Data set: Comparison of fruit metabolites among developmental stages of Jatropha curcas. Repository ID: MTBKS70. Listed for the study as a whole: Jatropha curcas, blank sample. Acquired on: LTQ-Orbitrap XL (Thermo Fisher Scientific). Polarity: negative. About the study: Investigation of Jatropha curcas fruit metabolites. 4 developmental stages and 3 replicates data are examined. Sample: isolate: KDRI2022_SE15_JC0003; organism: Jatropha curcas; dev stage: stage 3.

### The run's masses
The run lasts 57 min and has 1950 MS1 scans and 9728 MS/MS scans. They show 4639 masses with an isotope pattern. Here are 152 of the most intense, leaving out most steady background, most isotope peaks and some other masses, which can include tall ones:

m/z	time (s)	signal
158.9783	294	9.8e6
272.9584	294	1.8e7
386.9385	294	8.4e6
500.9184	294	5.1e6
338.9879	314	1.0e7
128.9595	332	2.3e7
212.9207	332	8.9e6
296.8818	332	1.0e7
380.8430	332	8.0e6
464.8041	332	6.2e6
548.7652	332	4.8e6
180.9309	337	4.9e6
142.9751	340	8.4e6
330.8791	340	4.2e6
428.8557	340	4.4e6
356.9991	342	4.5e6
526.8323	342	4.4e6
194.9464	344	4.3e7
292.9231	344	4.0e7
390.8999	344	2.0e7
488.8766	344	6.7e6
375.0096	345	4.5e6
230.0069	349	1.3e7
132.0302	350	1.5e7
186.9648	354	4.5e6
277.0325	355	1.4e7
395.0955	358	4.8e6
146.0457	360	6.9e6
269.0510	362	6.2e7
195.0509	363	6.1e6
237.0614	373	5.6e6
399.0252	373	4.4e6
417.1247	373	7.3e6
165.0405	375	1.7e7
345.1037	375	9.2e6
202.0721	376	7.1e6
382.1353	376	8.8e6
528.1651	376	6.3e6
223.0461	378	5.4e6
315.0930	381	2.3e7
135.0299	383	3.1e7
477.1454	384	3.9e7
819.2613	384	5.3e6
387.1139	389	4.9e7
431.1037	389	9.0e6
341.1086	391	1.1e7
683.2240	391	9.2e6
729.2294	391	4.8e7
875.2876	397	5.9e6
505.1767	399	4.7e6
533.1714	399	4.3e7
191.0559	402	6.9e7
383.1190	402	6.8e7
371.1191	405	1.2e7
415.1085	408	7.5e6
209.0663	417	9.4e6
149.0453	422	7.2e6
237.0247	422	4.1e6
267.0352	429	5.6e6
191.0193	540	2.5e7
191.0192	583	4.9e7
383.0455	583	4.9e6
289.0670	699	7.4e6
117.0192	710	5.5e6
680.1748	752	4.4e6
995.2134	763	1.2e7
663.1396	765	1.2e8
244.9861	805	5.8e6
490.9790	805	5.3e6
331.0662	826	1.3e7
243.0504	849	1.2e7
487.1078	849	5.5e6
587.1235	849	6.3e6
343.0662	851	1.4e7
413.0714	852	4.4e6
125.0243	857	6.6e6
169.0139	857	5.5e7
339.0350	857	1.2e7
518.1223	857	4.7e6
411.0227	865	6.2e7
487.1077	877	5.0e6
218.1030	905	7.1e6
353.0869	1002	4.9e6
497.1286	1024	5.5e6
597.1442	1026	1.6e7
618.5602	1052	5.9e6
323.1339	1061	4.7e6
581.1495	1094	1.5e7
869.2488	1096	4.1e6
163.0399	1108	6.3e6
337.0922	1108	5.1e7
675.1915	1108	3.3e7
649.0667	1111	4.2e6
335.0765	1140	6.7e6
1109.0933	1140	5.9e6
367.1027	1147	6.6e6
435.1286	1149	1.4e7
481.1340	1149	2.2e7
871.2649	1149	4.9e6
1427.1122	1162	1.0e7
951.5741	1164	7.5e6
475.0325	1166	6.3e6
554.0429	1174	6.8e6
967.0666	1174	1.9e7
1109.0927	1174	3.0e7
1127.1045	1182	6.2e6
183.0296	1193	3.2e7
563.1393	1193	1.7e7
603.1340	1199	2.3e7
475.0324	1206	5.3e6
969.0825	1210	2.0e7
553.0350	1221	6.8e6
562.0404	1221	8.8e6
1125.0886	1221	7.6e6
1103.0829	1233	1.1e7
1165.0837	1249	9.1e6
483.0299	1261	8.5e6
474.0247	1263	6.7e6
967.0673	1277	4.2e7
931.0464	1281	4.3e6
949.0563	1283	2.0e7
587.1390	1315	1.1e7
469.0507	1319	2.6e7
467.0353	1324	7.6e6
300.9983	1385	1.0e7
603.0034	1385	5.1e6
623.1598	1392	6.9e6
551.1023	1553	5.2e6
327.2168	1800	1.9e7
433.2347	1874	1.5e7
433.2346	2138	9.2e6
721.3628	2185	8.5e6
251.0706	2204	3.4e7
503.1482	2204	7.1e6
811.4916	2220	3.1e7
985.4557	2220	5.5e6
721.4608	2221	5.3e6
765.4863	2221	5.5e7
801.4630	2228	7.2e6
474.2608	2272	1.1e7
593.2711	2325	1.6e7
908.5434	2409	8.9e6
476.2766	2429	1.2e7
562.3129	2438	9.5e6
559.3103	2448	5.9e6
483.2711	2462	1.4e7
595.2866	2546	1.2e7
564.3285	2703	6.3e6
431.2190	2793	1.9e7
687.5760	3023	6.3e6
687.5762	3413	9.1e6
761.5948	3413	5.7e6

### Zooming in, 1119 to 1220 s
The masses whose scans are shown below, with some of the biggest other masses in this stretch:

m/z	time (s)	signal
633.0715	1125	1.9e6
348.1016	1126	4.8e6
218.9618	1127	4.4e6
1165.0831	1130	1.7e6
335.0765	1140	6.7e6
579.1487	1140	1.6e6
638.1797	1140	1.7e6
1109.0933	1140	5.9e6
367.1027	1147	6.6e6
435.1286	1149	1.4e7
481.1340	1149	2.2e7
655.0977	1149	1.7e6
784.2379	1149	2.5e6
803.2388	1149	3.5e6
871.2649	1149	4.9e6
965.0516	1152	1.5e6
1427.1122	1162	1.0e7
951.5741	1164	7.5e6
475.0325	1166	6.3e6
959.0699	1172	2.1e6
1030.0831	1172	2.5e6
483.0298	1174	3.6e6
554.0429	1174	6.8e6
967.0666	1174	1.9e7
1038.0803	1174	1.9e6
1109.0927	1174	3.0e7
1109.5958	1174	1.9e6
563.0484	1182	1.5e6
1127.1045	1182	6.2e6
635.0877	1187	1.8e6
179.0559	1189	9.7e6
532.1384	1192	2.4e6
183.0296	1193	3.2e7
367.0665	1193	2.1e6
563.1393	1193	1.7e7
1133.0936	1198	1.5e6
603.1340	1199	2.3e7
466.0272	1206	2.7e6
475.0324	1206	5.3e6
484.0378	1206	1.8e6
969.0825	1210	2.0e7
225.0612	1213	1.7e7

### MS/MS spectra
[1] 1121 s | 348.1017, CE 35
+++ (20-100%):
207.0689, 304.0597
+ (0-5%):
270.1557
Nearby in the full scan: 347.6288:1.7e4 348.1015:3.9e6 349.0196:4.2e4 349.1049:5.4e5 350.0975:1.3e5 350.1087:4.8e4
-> Ion formula probably C16H18N3O4S-. This scan alone may not settle the call.

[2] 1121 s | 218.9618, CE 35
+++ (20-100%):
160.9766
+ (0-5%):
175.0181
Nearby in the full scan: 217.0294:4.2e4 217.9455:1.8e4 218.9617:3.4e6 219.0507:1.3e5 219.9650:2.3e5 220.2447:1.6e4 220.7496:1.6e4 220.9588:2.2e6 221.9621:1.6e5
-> Ion formula probably C8H5Cl2O3-. Much of the strong signal is not assigned to this ion.

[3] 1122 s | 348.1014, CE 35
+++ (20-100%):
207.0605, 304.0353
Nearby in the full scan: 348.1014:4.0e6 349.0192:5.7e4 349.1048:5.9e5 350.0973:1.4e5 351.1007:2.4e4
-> Tentatively Ampicillin, CC1(C)SC2C(NC(=O)C(N)c3ccccc3)C(=O)N2C1C(=O)O or a related isomer (C16H19N3O4S, [M-H]-). This scan alone may not settle the call. Confidence 0.56.
Annotated peaks:
- 207.0605 = C10H11N2OS- (C6H7NO3 lost)

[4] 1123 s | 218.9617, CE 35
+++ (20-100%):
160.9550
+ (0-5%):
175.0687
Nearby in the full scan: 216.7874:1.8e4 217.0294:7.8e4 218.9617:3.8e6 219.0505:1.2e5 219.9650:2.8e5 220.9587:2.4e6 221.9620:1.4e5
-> The ion is C8H5Cl2O3-. Much of the strong signal is not assigned to this ion.

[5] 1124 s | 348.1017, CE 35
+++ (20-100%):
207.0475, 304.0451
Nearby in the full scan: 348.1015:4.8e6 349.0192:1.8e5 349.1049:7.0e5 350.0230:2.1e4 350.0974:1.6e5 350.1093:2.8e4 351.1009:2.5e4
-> Tentatively Ampicillin, CC1(C)SC2C(NC(=O)C(N)c3ccccc3)C(=O)N2C1C(=O)O or a related isomer (C16H19N3O4S, [M-H]-). This scan alone may not settle the call. Confidence 0.56.
Annotated peaks:
- 207.0475 = C11H11O2S- (C5H7N3O2 lost)

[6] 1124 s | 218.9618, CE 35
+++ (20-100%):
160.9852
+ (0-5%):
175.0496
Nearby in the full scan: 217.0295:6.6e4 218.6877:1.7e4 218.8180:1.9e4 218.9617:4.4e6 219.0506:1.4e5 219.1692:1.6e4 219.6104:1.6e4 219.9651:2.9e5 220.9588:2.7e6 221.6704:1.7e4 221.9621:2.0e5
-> Ion formula probably C8H5Cl2O3-. This scan alone may not settle the call. Much of the strong signal is not assigned to this ion.

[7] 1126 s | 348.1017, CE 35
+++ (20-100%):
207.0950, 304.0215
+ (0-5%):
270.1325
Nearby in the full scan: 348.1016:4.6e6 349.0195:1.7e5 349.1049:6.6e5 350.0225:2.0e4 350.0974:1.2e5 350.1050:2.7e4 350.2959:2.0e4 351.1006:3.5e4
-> Tentatively Ampicillin, CC1(C)SC2C(NC(=O)C(N)c3ccccc3)C(=O)N2C1C(=O)O or a related isomer (C16H19N3O4S, [M-H]-). This scan alone may not settle the call. Confidence 0.56.
Annotated peaks:
- 207.0950 = C11H15N2S- (C5H3NO4 lost)

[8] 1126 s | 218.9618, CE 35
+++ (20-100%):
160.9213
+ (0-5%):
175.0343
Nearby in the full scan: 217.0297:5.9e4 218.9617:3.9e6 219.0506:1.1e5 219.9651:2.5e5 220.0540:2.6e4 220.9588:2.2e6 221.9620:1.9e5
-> The ion is C8H5Cl2O3-. This scan alone may not settle the call. Much of the strong signal is not assigned to this ion.

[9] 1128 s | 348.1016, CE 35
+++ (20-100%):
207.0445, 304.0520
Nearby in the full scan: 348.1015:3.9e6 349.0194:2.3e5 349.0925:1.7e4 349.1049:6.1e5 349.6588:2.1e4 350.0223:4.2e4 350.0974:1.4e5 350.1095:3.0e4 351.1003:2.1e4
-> Tentatively Ampicillin, CC1(C)SC2C(NC(=O)C(N)c3ccccc3)C(=O)N2C1C(=O)O or a related isomer (C16H19N3O4S, [M-H]-). This scan alone may not settle the call. Confidence 0.56.

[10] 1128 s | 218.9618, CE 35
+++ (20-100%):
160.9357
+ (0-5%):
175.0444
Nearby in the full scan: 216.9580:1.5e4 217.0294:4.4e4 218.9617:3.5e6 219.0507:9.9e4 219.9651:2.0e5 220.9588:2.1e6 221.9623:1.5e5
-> Ion formula probably C8H5Cl2O3-. Much of the strong signal is not assigned to this ion.

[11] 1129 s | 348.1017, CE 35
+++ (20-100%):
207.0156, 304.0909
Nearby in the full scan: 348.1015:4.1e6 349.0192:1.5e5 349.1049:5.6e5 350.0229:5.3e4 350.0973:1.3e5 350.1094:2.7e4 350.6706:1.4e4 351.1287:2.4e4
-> Tentatively Ampicillin, CC1(C)SC2C(NC(=O)C(N)c3ccccc3)C(=O)N2C1C(=O)O or a related isomer (C16H19N3O4S, [M-H]-). This scan alone may not settle the call. Confidence 0.56.

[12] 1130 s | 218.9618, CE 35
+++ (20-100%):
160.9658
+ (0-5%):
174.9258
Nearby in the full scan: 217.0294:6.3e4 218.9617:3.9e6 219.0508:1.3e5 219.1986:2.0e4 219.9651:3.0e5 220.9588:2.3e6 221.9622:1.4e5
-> The ion is C8H5Cl2O3-. This scan alone may not settle the call. Much of the strong signal is not assigned to this ion.

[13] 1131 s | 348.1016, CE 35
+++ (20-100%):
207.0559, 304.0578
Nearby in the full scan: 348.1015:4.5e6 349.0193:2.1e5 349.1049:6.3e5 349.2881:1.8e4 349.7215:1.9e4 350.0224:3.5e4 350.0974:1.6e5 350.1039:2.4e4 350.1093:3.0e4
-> Tentatively Ampicillin, CC1(C)SC2C(NC(=O)C(N)c3ccccc3)C(=O)N2C1C(=O)O or a related isomer (C16H19N3O4S, [M-H]-). This scan alone may not settle the call. Confidence 0.56.
Annotated peaks:
- 207.0559 = C13H7N2O-

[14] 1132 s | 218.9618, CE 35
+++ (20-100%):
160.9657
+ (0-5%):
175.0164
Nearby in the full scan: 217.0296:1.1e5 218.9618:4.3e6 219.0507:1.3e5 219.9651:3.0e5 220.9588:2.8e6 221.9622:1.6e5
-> Ion formula probably C8H5Cl2O3-. Much of the strong signal is not assigned to this ion.

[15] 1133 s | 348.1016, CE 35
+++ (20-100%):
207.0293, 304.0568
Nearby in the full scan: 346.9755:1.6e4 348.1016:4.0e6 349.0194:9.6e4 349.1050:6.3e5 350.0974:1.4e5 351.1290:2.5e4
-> Tentatively Ampicillin, CC1(C)SC2C(NC(=O)C(N)c3ccccc3)C(=O)N2C1C(=O)O or a related isomer (C16H19N3O4S, [M-H]-). This scan alone may not settle the call. Confidence 0.56.

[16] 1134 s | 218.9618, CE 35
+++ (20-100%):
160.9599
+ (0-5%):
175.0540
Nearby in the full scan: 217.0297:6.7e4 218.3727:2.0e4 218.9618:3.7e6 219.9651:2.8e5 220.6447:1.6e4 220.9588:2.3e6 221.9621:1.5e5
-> The ion is C8H5Cl2O3-. Much of the strong signal is not assigned to this ion.

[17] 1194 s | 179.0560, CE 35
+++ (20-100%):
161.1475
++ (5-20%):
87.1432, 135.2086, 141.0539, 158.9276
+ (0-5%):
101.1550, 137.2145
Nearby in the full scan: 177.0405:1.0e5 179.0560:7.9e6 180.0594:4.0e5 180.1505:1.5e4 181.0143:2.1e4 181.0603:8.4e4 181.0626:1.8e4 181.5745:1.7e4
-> Ion formula probably C6H11O6-. This ion alone may not settle the call. Much of the strong signal is not assigned to this ion.

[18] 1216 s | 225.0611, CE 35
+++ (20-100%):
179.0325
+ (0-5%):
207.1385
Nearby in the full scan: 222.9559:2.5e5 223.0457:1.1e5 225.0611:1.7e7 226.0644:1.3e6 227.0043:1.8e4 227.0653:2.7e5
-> Ion formula probably C7H13O8-. This scan alone may not settle the call. Much of the strong signal is not assigned to this ion.

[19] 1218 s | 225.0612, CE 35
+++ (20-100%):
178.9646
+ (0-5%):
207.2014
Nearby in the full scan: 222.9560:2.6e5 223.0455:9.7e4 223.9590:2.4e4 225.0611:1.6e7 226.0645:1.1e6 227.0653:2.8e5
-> Ion formula probably C7H13O8-. This scan alone may not settle the call. Much of the strong signal is not assigned to this ion.

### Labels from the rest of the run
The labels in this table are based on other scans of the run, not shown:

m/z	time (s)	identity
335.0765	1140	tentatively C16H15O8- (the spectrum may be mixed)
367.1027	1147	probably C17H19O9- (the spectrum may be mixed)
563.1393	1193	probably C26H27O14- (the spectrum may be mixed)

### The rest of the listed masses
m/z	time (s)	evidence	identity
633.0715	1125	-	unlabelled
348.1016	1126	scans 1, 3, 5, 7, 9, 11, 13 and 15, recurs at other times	tentatively Ampicillin or an isomer, C16H19N3O4S [M-H]- (perhaps background, or a peak's tail)
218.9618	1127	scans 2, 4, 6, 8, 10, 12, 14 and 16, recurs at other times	tentatively C8H5Cl2O3- (the spectrum may be mixed) (perhaps background, or a peak's tail)
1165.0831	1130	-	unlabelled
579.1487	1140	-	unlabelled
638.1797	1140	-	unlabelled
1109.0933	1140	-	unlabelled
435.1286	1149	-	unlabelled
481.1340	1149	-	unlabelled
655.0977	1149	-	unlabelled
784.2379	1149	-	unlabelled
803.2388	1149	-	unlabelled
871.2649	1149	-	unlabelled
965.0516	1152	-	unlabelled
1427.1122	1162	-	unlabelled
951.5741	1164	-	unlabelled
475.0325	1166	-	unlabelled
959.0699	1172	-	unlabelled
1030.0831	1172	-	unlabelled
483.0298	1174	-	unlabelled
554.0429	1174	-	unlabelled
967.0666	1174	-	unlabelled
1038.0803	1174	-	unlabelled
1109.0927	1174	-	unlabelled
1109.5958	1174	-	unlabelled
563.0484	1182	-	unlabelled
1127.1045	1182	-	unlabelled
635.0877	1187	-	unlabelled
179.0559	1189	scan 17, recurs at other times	tentatively C6H11O6- (the spectrum may be mixed) (perhaps background, or a peak's tail)
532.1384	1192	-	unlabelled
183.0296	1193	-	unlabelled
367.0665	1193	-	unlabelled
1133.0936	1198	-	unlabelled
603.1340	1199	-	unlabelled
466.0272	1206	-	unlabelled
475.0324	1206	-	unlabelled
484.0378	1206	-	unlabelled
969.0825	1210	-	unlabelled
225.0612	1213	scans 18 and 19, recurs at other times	tentatively C7H13O8- (the spectrum may be mixed) (perhaps background, or a peak's tail)